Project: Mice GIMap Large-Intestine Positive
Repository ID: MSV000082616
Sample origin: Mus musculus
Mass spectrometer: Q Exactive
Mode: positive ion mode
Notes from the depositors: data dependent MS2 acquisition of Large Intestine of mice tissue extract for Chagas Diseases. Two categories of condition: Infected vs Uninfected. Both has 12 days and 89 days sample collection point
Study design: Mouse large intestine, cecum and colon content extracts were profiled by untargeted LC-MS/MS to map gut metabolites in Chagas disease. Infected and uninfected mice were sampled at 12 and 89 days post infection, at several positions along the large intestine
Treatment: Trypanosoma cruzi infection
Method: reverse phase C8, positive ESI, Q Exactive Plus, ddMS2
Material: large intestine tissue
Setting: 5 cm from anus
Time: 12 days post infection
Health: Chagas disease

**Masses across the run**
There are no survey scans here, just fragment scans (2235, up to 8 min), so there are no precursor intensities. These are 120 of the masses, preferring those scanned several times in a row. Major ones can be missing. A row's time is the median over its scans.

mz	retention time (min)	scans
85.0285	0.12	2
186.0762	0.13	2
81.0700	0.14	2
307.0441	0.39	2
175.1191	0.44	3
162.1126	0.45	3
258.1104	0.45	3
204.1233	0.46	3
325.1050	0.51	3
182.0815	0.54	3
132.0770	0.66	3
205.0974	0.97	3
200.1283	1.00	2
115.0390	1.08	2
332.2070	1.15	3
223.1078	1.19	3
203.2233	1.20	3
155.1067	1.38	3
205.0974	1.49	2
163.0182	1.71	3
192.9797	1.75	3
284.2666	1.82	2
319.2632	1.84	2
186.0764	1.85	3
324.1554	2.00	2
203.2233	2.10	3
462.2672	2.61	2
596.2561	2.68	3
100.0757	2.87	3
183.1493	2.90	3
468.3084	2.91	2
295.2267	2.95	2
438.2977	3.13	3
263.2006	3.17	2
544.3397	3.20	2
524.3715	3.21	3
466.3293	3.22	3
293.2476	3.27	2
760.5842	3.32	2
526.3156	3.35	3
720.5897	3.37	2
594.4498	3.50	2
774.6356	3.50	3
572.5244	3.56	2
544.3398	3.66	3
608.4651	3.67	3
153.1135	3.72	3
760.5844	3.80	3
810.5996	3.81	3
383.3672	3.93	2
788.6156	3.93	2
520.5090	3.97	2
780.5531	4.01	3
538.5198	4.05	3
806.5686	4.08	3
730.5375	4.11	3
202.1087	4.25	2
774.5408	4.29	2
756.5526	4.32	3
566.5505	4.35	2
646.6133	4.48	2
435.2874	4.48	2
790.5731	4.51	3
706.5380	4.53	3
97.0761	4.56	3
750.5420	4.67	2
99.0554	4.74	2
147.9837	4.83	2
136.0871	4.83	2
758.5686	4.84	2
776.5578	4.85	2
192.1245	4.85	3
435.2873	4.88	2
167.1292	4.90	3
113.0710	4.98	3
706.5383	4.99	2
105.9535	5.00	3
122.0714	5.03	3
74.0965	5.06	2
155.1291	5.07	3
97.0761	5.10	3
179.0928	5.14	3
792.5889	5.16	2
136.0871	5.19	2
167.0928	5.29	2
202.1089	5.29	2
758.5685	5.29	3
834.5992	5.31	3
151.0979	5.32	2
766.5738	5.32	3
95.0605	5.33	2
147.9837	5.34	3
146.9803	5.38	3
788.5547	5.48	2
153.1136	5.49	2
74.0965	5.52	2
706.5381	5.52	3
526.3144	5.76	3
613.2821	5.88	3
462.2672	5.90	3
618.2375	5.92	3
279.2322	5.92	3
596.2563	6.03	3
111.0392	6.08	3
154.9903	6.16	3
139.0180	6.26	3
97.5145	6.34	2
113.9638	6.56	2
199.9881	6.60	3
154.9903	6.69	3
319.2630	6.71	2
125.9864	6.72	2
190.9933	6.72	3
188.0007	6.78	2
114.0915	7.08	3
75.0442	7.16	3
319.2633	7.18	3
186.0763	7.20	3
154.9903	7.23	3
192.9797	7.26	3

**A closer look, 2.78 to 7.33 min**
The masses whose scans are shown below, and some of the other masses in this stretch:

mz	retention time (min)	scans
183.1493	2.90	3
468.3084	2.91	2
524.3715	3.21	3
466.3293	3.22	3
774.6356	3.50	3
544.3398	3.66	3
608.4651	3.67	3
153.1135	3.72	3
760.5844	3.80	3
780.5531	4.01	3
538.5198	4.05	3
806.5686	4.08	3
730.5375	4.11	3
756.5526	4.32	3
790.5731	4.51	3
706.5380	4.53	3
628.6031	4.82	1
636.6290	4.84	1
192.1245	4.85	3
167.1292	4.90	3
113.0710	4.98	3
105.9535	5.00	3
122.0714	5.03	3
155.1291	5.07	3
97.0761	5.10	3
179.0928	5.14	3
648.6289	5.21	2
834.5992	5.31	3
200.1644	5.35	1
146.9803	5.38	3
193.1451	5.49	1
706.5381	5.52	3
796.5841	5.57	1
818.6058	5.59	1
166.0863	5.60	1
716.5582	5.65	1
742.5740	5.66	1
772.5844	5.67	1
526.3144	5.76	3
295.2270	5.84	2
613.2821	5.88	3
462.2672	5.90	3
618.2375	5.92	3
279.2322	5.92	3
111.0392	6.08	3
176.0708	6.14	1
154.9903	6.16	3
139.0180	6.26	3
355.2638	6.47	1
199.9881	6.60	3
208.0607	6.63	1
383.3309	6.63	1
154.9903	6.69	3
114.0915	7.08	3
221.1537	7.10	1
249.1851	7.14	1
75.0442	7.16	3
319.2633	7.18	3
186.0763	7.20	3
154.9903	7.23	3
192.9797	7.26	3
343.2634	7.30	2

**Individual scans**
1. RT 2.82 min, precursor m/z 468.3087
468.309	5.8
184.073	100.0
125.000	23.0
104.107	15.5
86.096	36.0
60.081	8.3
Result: [M+H]+ of LPC 14:0, C22H46NO7P (rule-based lipid annotation).
Peaks: 468.309: precursor; 184.073: C5H15NO4P+; 125.000: C2H6O4P+; 104.107: C5H14NO+; 86.096: C5H12N+; 60.081: C3H10N+

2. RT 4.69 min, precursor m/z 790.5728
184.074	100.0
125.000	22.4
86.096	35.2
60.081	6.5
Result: ether phosphatidylcholine; PC O-38:7; C46H80NO7P; [M+H]+.
Peaks: 184.074: C5H15NO4P+; 125.000: C2H6O4P+; 86.096: C5H12N+; 60.081: C3H10N+

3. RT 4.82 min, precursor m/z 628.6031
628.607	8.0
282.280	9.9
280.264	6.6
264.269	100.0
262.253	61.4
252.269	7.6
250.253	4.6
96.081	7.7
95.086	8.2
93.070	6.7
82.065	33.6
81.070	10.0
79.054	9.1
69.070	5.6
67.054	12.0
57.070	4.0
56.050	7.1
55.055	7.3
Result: ceramide; Cer 42:3;O2; C42H79NO3; [M+H-H2O]+.
Peaks: 628.607: precursor; 282.280: C18H36NO+; 280.264: C18H34NO+; 264.269: C18H34N+; 262.253: C18H32N+; 252.269: C17H34N+; 250.253: C17H32N+; 96.081: C6H10N+; 95.086: C7H11+; 93.070: C7H9+; 82.065: C5H8N+; 81.070: C6H9+; 79.054: C6H7+; 69.070: C5H9+; 67.054: C5H7+; 57.070: C4H9+; 56.050: C3H6N+; 55.055: C4H7+

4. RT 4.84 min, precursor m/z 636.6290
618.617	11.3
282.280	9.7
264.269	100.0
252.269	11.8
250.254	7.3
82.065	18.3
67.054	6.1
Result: Level 3: Cer 18:1;O2/23:0 | C41H81NO3 | [M+H]+.
Peaks: 618.617: C41H80NO2+ (H2O lost); 282.280: C18H36NO+; 264.269: C18H34N+; 252.269: C17H34N+; 250.254: C17H32N+; 82.065: C5H8N+; 67.054: C5H7+

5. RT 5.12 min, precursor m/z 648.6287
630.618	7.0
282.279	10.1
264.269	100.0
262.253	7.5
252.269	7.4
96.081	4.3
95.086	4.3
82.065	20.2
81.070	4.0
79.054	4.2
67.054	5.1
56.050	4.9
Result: Lipid: Cer 18:1;O2/24:1 (C42H81NO3, [M+H]+). Double-bond positions are not determined.
Peaks: 630.618: C42H80NO2+ (H2O lost); 282.279: C18H36NO+; 264.269: C18H34N+; 262.253: C18H32N+; 252.269: C17H34N+; 96.081: C6H10N+; 95.086: C7H11+; 82.065: C5H8N+; 81.070: C6H9+; 79.054: C6H7+; 67.054: C5H7+; 56.050: C3H6N+

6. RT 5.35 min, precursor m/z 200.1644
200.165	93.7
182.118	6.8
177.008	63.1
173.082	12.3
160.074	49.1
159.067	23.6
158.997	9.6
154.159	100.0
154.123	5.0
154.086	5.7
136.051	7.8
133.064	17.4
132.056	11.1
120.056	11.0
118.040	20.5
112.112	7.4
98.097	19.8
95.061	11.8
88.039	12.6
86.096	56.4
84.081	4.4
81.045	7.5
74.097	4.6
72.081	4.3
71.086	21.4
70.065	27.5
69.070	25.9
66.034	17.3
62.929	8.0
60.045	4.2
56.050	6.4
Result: Composition C11H22NO2+; not identified further. Estimated probability 0.99.
Peaks: 200.165: precursor; 154.159: C10H20N+ (CH2O2 lost); 154.123: C9H16NO+ (C2H6O lost); 112.112: C7H14N+ (C4H8O2 lost); 98.097: C6H12N+ (C5H10O2 lost); 88.039: C3H6NO2+ (C8H16 lost); 86.096: C5H12N+ (C6H10O2 lost); 84.081: C5H10N+ (C6H12O2 lost); 74.097: C4H12N+ (C7H10O2 lost); 72.081: C4H10N+ (C7H12O2 lost); 71.086: C5H11+ (C6H11NO2 lost); 70.065: C4H8N+ (C7H14O2 lost); 69.070: C5H9+ (C6H13NO2 lost); 66.034: C4H4N+; 60.045: C2H6NO+ (C9H16O lost); 56.050: C3H6N+ (C8H16O2 lost)

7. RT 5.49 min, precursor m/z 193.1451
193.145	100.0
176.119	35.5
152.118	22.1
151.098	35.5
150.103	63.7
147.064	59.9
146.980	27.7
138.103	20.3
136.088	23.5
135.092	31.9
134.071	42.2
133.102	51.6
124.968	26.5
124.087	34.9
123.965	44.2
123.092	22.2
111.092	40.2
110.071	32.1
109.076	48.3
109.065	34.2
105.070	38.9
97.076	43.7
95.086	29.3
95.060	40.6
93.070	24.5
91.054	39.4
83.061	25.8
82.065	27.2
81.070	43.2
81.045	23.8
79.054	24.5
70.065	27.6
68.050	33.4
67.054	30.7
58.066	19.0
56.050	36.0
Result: Composition C10H17N4+; not identified further. This ion alone may not settle the call. Estimated probability 0.96.
Peaks: 193.145: precursor; 176.119: C10H14N3+ (NH3 lost); 152.118: C8H14N3+ (C2H3N lost); 151.098: C7H11N4+ (C3H6 lost); 150.103: C8H12N3+ (C2H5N lost); 138.103: C7H12N3+ (C3H5N lost); 136.088: C7H10N3+ (C3H7N lost); 135.092: C8H11N2+ (C2H6N2 lost); 134.071: C7H8N3+ (C3H9N lost); 124.087: C6H10N3+ (C4H7N lost); 123.092: C7H11N2+ (C3H6N2 lost); 111.092: C6H11N2+ (C4H6N2 lost); 110.071: C5H8N3+ (C5H9N lost); 109.076: C6H9N2+ (C4H8N2 lost); 105.070: C8H9+ (C2H8N4 lost); 97.076: C5H9N2+ (C5H8N2 lost); 95.086: C7H11+ (C3H6N4 lost); 95.060: C5H7N2+ (C5H10N2 lost); 93.070: C7H9+ (C3H8N4 lost); 91.054: C7H7+ (C3H10N4 lost); 83.061: C4H7N2+ (C6H10N2 lost); 82.065: C5H8N+ (C5H9N3 lost); 81.070: C6H9+ (C4H8N4 lost); 81.045: C4H5N2+ (C6H12N2 lost); 79.054: C6H7+ (C4H10N4 lost); 70.065: C4H8N+ (C6H9N3 lost); 68.050: C4H6N+ (C6H11N3 lost); 67.054: C5H7+ (C5H10N4 lost); 58.066: C3H8N+ (C7H9N3 lost); 56.050: C3H6N+ (C7H11N3 lost)

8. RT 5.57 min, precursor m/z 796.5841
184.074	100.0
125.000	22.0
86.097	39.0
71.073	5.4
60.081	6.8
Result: Composition C45H83NO8P+; not identified further. Estimated probability 0.94.
Peaks: 184.074: C5H15NO4P+; 125.000: C2H6O4P+; 86.097: C5H12N+; 60.081: C3H10N+

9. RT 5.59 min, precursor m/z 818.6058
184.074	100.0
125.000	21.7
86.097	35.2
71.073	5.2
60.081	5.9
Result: Ion C48H85NO7P+, likely [M+H]+ of C48H84NO7P; structure open. Estimated probability 0.91. Class: Glycerophospholipids.
Peaks: 184.074: C5H15NO4P+; 125.000: C2H6O4P+; 86.097: C5H12N+; 60.081: C3H10N+

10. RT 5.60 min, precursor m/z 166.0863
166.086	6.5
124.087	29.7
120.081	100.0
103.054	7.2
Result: Best structure, with high confidence: Phenylalanine, NC(Cc1ccccc1)C(=O)O (C9H11NO2, [M+H]+). Estimated probability 0.90. Class: Carboxylic acids and derivatives.
Peaks: 166.086: precursor; 120.081: C8H10N+ phenylalanine immonium; 103.054: C8H7+ (CH5NO2 lost)
Ranked candidates for C9H11NO2 [M+H]+: Phenylalanine, NC(Cc1ccccc1)C(=O)O (90%); other (10%)

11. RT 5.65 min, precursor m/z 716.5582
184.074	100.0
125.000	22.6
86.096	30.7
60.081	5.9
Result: Lipid: PC O-32:2 (C40H78NO7P, [M+H]+).
Peaks: 184.074: C5H15NO4P+; 125.000: C2H6O4P+; 86.096: C5H12N+; 60.081: C3H10N+

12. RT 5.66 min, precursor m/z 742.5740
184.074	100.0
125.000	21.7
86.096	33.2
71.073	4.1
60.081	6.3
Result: Level 3: PC O-34:3 | C42H80NO7P | [M+H]+. Only the total of carbons and double bonds is known.
Peaks: 184.074: C5H15NO4P+; 125.000: C2H6O4P+; 86.096: C5H12N+; 60.081: C3H10N+

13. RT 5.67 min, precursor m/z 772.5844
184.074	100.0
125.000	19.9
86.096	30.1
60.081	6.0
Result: Composition C43H83NO8P+; not identified further. Estimated probability 0.99. Class: Glycerophospholipids.
Peaks: 184.074: C5H15NO4P+; 125.000: C2H6O4P+; 86.096: C5H12N+; 60.081: C3H10N+

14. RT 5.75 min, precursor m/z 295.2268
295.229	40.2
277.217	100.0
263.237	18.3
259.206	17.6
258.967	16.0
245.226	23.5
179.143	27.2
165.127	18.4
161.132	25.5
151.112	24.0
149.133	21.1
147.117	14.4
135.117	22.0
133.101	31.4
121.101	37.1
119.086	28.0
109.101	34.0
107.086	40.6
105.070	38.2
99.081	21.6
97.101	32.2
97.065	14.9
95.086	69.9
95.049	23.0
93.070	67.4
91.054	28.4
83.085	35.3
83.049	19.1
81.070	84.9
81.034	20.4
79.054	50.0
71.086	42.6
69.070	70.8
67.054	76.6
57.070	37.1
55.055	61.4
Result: Composition C18H31O3+; not identified further. Estimated probability 1.00.
Peaks: 295.229: precursor; 277.217: C18H29O2+ (H2O lost); 259.206: C18H27O+ (2 H2O lost); 179.143: C12H19O+ (C6H12O2 lost); 165.127: C11H17O+ (C7H14O2 lost); 161.132: C12H17+ (C6H14O3 lost); 151.112: C10H15O+ (C8H16O2 lost); 149.133: C11H17+ (C7H14O3 lost); 147.117: C11H15+ (C7H16O3 lost); 135.117: C10H15+ (C8H16O3 lost); 133.101: C10H13+ (C8H18O3 lost); 121.101: C9H13+ (C9H18O3 lost); 119.086: C9H11+ (C9H20O3 lost); 109.101: C8H13+ (C10H18O3 lost); 107.086: C8H11+ (C10H20O3 lost); 105.070: C8H9+ (C10H22O3 lost); 99.081: C6H11O+ (C12H20O2 lost); 97.101: C7H13+ (C11H18O3 lost); 97.065: C6H9O+ (C12H22O2 lost); 95.086: C7H11+; 95.049: C6H7O+; 93.070: C7H9+; 91.054: C7H7+; 83.085: C6H11+; 83.049: C5H7O+; 81.070: C6H9+; 81.034: C5H5O+; 79.054: C6H7+; 71.086: C5H11+; 69.070: C5H9+; 67.054: C5H7+; 57.070: C4H9+; 55.055: C4H7+

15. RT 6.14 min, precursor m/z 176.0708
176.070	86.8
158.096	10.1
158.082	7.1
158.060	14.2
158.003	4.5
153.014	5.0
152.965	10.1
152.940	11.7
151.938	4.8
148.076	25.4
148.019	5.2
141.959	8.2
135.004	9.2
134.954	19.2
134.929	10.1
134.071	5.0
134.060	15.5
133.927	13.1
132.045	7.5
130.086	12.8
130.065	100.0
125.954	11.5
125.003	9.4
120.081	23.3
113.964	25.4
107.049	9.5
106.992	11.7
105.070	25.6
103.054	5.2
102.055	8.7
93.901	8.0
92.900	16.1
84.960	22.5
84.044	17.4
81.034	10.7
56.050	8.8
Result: Composition C10H10NO2+; not identified further. Estimated probability 1.00.
Peaks: 176.070: precursor; 158.060: C10H8NO+ (H2O lost); 148.076: C9H10NO+ (CO lost); 134.060: C8H8NO+ (C2H2O lost); 132.045: C8H6NO+ (C2H4O lost); 130.065: C9H8N+ (CH2O2 lost); 120.081: C8H10N+ (C2O2 lost); 107.049: C7H7O+ (C3H3NO lost); 105.070: C8H9+ (C2HNO2 lost); 103.054: C8H7+ (C2H3NO2 lost); 84.044: C4H6NO+ (C6H4O lost); 81.034: C5H5O+ (C5H5NO lost); 56.050: C3H6N+ (C7H4O2 lost)
Ranked candidates for C10H9NO2 [M+H]+: Indole-3-acetic acid, O=C(O)Cc1c[nH]c2ccccc12 (7%); 2-Methylquinoline-3,4-diol, Cc1nc2ccccc2c(O)c1O (4%); other (89%)

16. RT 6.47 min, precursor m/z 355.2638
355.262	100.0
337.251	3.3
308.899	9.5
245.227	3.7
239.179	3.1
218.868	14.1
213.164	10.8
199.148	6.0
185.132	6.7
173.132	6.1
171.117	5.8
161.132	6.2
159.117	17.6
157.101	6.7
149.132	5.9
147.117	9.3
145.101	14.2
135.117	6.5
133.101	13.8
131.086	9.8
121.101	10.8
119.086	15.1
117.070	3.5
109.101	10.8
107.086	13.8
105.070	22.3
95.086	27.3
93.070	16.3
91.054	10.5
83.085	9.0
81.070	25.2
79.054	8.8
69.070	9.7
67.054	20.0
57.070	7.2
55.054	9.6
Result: Composition C24H35O2+; not identified further. Estimated probability 1.00. Class: Steroids and steroid derivatives.
Peaks: 355.262: precursor; 245.227: C18H29+ (C6H6O2 lost); 239.179: C18H23+ (C6H12O2 lost); 213.164: C16H21+ (C8H14O2 lost); 199.148: C15H19+ (C9H16O2 lost); 185.132: C14H17+ (C10H18O2 lost); 173.132: C13H17+ (C11H18O2 lost); 171.117: C13H15+ (C11H20O2 lost); 161.132: C12H17+ (C12H18O2 lost); 159.117: C12H15+ (C12H20O2 lost); 157.101: C12H13+ (C12H22O2 lost); 149.132: C11H17+; 147.117: C11H15+; 145.101: C11H13+; 135.117: C10H15+; 133.101: C10H13+; 131.086: C10H11+; 121.101: C9H13+; 119.086: C9H11+; 117.070: C9H9+; 109.101: C8H13+; 107.086: C8H11+; 105.070: C8H9+; 95.086: C7H11+; 93.070: C7H9+; 91.054: C7H7+; 83.085: C6H11+; 81.070: C6H9+; 79.054: C6H7+; 69.070: C5H9+; 67.054: C5H7+; 57.070: C4H9+; 55.054: C4H7+

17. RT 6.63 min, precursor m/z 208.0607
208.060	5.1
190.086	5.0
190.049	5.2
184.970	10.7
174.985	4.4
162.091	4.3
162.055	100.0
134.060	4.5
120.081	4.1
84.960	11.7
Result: Ion C10H10NO4+, likely [M+H]+ of C10H9NO4; structure open. Estimated probability 0.97.
Peaks: 208.060: precursor; 190.049: C10H8NO3+ (H2O lost); 162.055: C9H8NO2+ (CH2O2 lost); 134.060: C8H8NO+ (C2H2O3 lost); 120.081: C8H10N+ (C2O4 lost)
Ranked candidates for C10H9NO4 [M+H]+: 2-(6-hydroxy-2-oxo-1,3-dihydroindol-3-yl)acetic acid, O=C(O)CC1C(=O)Nc2cc(O)ccc21 (15%); 2-(5-hydroxy-2-oxo-1,3-dihydroindol-3-yl)acetic acid, O=C(O)CC1C(=O)Nc2ccc(O)cc21 (in silico) (7%); 2-(7-hydroxy-2-oxo-1,3-dihydroindol-3-yl)acetic acid, O=C(O)CC1C(=O)Nc2c(O)cccc21 (4%); other (74%)

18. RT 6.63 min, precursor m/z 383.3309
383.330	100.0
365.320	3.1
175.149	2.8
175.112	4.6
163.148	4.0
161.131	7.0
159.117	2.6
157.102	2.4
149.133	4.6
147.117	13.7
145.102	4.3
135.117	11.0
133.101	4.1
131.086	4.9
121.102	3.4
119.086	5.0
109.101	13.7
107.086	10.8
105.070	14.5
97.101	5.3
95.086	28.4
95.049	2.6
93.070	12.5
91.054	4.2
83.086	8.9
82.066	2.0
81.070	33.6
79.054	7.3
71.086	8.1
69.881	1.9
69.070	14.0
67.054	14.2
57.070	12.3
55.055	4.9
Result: Composition C27H43O+; not identified further. Estimated probability 1.00. Class: Steroids and steroid derivatives.
Peaks: 383.330: precursor; 365.320: C27H41+ (H2O lost); 175.149: C13H19+; 175.112: C12H15O+; 163.148: C12H19+; 159.117: C12H15+; 157.102: C12H13+; 149.133: C11H17+; 147.117: C11H15+; 145.102: C11H13+; 135.117: C10H15+; 133.101: C10H13+; 131.086: C10H11+; 121.102: C9H13+; 119.086: C9H11+; 109.101: C8H13+; 107.086: C8H11+; 105.070: C8H9+; 97.101: C7H13+; 95.086: C7H11+; 95.049: C6H7O+; 93.070: C7H9+; 91.054: C7H7+; 83.086: C6H11+; 81.070: C6H9+; 79.054: C6H7+; 71.086: C5H11+; 69.070: C5H9+; 67.054: C5H7+; 57.070: C4H9+; 55.055: C4H7+

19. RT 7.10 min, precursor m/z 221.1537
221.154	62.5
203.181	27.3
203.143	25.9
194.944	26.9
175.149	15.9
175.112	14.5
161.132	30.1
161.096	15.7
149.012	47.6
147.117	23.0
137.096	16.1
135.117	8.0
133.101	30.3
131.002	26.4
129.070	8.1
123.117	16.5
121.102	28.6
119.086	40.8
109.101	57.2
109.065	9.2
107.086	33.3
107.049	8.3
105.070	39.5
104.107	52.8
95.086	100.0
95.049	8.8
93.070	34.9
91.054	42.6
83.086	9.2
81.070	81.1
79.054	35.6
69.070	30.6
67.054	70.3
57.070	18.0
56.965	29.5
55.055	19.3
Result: Composition C14H21O2+; not identified further. Estimated probability 1.00.
Peaks: 221.154: precursor; 203.143: C14H19O+ (H2O lost); 175.149: C13H19+ (CH2O2 lost); 175.112: C12H15O+ (C2H6O lost); 161.132: C12H17+ (C2H4O2 lost); 161.096: C11H13O+ (C3H8O lost); 147.117: C11H15+ (C3H6O2 lost); 137.096: C9H13O+ (C5H8O lost); 135.117: C10H15+ (C4H6O2 lost); 133.101: C10H13+ (C4H8O2 lost); 123.117: C9H15+ (C5H6O2 lost); 121.102: C9H13+ (C5H8O2 lost); 119.086: C9H11+ (C5H10O2 lost); 109.101: C8H13+ (C6H8O2 lost); 109.065: C7H9O+ (C7H12O lost); 107.086: C8H11+ (C6H10O2 lost); 107.049: C7H7O+ (C7H14O lost); 105.070: C8H9+ (C6H12O2 lost); 95.086: C7H11+ (C7H10O2 lost); 95.049: C6H7O+ (C8H14O lost); 93.070: C7H9+ (C7H12O2 lost); 91.054: C7H7+ (C7H14O2 lost); 83.086: C6H11+ (C8H10O2 lost); 81.070: C6H9+ (C8H12O2 lost); 79.054: C6H7+ (C8H14O2 lost); 69.070: C5H9+ (C9H12O2 lost); 67.054: C5H7+ (C9H14O2 lost); 57.070: C4H9+ (C10H12O2 lost); 55.055: C4H7+ (C10H14O2 lost)

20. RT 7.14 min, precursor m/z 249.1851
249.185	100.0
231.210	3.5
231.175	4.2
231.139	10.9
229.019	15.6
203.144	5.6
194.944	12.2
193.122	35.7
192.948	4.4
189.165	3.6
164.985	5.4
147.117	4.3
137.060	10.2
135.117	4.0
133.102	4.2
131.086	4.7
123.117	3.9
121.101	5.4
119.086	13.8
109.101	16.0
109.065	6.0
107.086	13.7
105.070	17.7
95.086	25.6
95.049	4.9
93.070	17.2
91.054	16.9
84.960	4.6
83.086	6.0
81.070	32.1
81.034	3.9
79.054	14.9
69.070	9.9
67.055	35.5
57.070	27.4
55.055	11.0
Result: Composition C16H25O2+; not identified further. Estimated probability 1.00.
Peaks: 249.185: precursor; 231.175: C16H23O+ (H2O lost); 203.144: C14H19O+ (C2H6O lost); 193.122: C12H17O2+ (C4H8 lost); 147.117: C11H15+ (C5H10O2 lost); 137.060: C8H9O2+ (C8H16 lost); 135.117: C10H15+ (C6H10O2 lost); 133.102: C10H13+ (C6H12O2 lost); 131.086: C10H11+ (C6H14O2 lost); 123.117: C9H15+ (C7H10O2 lost); 121.101: C9H13+ (C7H12O2 lost); 119.086: C9H11+ (C7H14O2 lost); 109.101: C8H13+ (C8H12O2 lost); 109.065: C7H9O+ (C9H16O lost); 107.086: C8H11+ (C8H14O2 lost); 105.070: C8H9+ (C8H16O2 lost); 95.086: C7H11+ (C9H14O2 lost); 95.049: C6H7O+ (C10H18O lost); 93.070: C7H9+ (C9H16O2 lost); 91.054: C7H7+ (C9H18O2 lost); 83.086: C6H11+ (C10H14O2 lost); 81.070: C6H9+ (C10H16O2 lost); 81.034: C5H5O+ (C11H20O lost); 79.054: C6H7+ (C10H18O2 lost); 69.070: C5H9+ (C11H16O2 lost); 67.055: C5H7+ (C11H18O2 lost); 57.070: C4H9+ (C12H16O2 lost); 55.055: C4H7+ (C12H18O2 lost)

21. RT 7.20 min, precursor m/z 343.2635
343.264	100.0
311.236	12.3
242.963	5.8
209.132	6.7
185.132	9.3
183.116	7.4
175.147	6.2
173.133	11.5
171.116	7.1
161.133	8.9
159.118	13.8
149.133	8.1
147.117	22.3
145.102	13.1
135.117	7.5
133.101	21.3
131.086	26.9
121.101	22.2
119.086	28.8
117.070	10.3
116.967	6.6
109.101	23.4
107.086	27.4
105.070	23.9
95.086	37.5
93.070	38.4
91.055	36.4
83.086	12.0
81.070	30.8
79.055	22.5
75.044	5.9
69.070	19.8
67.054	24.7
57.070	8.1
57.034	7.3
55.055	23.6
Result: Composition C23H35O2+; not identified further. Estimated probability 1.00. Class: Fatty Acyls.
Peaks: 343.264: precursor; 311.236: C22H31O+ (CH4O lost); 185.132: C14H17+ (C9H18O2 lost); 183.116: C14H15+ (C9H20O2 lost); 175.147: C13H19+ (C10H16O2 lost); 173.133: C13H17+ (C10H18O2 lost); 171.116: C13H15+ (C10H20O2 lost); 161.133: C12H17+ (C11H18O2 lost); 159.118: C12H15+ (C11H20O2 lost); 149.133: C11H17+ (C12H18O2 lost); 147.117: C11H15+ (C12H20O2 lost); 145.102: C11H13+ (C12H22O2 lost); 135.117: C10H15+; 133.101: C10H13+; 131.086: C10H11+; 121.101: C9H13+; 119.086: C9H11+; 117.070: C9H9+; 109.101: C8H13+; 107.086: C8H11+; 105.070: C8H9+; 95.086: C7H11+; 93.070: C7H9+; 91.055: C7H7+; 83.086: C6H11+; 81.070: C6H9+; 79.055: C6H7+; 75.044: C3H7O2+; 69.070: C5H9+; 67.054: C5H7+; 57.070: C4H9+; 57.034: C3H5O+; 55.055: C4H7+

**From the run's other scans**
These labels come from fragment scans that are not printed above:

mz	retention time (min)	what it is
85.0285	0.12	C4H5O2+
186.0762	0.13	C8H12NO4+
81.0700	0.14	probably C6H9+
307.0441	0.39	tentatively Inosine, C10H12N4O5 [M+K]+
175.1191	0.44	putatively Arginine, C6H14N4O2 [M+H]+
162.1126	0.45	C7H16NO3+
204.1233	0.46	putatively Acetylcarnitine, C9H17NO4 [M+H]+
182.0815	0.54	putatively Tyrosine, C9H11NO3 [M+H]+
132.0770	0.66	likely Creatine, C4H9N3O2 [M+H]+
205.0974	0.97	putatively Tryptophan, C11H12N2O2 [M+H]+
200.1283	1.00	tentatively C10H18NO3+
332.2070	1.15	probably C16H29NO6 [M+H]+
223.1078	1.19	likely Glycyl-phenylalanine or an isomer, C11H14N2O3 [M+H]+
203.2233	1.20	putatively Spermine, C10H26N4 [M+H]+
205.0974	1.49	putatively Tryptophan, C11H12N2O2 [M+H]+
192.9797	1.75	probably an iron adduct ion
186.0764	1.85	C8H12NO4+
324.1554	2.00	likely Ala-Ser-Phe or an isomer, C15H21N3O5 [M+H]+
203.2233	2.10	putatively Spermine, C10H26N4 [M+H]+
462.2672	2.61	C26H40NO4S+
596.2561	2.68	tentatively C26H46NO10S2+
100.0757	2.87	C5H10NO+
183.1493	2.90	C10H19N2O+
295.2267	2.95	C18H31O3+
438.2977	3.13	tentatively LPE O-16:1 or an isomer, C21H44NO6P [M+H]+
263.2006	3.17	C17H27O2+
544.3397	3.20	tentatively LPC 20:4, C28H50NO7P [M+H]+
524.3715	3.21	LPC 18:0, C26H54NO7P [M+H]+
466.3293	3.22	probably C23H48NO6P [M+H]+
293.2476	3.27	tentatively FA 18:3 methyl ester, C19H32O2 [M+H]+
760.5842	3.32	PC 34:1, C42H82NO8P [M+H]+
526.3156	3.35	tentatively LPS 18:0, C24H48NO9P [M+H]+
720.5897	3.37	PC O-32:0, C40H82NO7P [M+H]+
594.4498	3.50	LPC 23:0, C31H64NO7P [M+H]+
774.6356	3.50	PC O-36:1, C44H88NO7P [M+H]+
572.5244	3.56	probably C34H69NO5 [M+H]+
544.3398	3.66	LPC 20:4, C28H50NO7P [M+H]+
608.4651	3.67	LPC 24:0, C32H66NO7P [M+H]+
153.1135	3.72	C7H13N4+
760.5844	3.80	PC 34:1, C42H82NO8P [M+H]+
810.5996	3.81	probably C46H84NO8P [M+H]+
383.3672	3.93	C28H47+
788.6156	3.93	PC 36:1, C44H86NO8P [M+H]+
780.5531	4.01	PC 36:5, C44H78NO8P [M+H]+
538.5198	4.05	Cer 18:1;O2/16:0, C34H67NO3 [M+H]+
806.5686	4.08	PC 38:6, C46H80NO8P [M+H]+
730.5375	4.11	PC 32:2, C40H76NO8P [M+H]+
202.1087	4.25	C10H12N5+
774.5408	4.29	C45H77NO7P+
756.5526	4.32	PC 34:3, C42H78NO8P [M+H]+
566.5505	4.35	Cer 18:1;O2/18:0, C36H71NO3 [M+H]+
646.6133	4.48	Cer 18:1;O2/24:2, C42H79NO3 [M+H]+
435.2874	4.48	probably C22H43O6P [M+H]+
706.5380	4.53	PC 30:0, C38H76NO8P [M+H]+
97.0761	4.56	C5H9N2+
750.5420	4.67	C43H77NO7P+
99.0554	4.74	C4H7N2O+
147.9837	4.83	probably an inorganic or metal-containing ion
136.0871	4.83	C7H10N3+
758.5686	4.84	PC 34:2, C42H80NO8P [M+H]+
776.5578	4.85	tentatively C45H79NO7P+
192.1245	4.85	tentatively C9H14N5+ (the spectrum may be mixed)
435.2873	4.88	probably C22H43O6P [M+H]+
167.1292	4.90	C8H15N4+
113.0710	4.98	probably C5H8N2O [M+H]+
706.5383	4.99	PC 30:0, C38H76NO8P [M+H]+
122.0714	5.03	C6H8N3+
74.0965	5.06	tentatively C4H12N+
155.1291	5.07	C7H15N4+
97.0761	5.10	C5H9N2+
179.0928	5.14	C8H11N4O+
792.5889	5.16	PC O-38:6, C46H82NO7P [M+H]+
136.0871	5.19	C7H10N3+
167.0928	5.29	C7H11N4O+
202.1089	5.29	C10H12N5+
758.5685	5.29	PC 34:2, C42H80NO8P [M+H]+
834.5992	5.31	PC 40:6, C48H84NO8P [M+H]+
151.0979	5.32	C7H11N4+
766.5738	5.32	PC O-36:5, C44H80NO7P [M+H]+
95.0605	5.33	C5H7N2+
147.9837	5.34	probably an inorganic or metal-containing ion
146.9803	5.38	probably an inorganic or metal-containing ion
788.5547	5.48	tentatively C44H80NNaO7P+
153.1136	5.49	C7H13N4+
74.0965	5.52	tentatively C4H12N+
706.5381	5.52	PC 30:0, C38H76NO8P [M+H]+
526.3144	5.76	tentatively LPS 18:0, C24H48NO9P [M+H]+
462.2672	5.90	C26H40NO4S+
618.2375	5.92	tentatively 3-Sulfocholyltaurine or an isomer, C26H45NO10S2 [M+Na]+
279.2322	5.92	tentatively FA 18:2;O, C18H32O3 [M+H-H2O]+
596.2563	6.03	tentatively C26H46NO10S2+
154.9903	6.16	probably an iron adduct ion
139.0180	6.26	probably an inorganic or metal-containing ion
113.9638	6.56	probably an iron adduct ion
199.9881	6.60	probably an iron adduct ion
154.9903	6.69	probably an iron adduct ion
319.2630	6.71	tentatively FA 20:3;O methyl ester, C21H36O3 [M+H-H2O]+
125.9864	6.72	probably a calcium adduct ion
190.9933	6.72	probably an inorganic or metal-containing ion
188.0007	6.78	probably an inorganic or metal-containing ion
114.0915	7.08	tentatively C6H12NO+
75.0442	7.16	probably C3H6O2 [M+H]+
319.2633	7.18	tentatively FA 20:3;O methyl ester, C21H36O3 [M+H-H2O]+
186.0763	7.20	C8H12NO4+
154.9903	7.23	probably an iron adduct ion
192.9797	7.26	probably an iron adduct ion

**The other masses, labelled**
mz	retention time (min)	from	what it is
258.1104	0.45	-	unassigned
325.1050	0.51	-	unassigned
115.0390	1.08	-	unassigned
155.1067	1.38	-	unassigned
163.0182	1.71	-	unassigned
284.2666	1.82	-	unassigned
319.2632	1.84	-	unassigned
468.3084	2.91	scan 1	LPC 14:0, C22H46NO7P [M+H]+
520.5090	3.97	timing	probably [M+H-H2O]+ of the molecule that gives 538.5198 (Cer 18:1;O2/16:0)
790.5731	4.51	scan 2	PC O-38:7, C46H80NO7P [M+H]+
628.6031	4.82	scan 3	Cer 42:3;O2, C42H79NO3 [M+H-H2O]+
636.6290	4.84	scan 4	Cer 18:1;O2/23:0, C41H81NO3 [M+H]+
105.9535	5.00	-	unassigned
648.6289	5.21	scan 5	Cer 18:1;O2/24:1, C42H81NO3 [M+H]+
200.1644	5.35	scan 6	C11H22NO2+
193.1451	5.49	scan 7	probably C10H17N4+
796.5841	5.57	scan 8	C45H83NO8P+
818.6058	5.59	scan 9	probably C48H84NO7P [M+H]+
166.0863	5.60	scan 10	Phenylalanine, C9H11NO2 [M+H]+
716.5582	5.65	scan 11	PC O-32:2, C40H78NO7P [M+H]+
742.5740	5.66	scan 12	PC O-34:3, C42H80NO7P [M+H]+
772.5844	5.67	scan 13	C43H83NO8P+
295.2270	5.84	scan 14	C18H31O3+
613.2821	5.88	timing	probably [M+NH4]+ of the molecule that gives 618.2375 (tentatively 3-Sulfocholyltaurine or an isomer)
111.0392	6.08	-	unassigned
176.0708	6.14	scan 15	C10H10NO2+
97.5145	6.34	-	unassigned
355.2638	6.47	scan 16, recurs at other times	C24H35O2+ (perhaps background, or a peak's tail)
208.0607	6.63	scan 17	probably C10H9NO4 [M+H]+
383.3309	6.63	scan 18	C27H43O+
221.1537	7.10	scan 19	C14H21O2+
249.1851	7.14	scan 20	C16H25O2+
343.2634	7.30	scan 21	C23H35O2+

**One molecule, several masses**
- At 4.05 min, 2 masses probably come from one molecule, Cer 18:1;O2/16:0 (C34H67NO3): 538.5198 [M+H]+ and 520.5090 [M+H-H2O]+.
- At 5.92 min, 2 masses probably come from one molecule, tentatively 3-Sulfocholyltaurine or an isomer (C26H45NO10S2): 618.2375 [M+Na]+ and 613.2821 [M+NH4]+.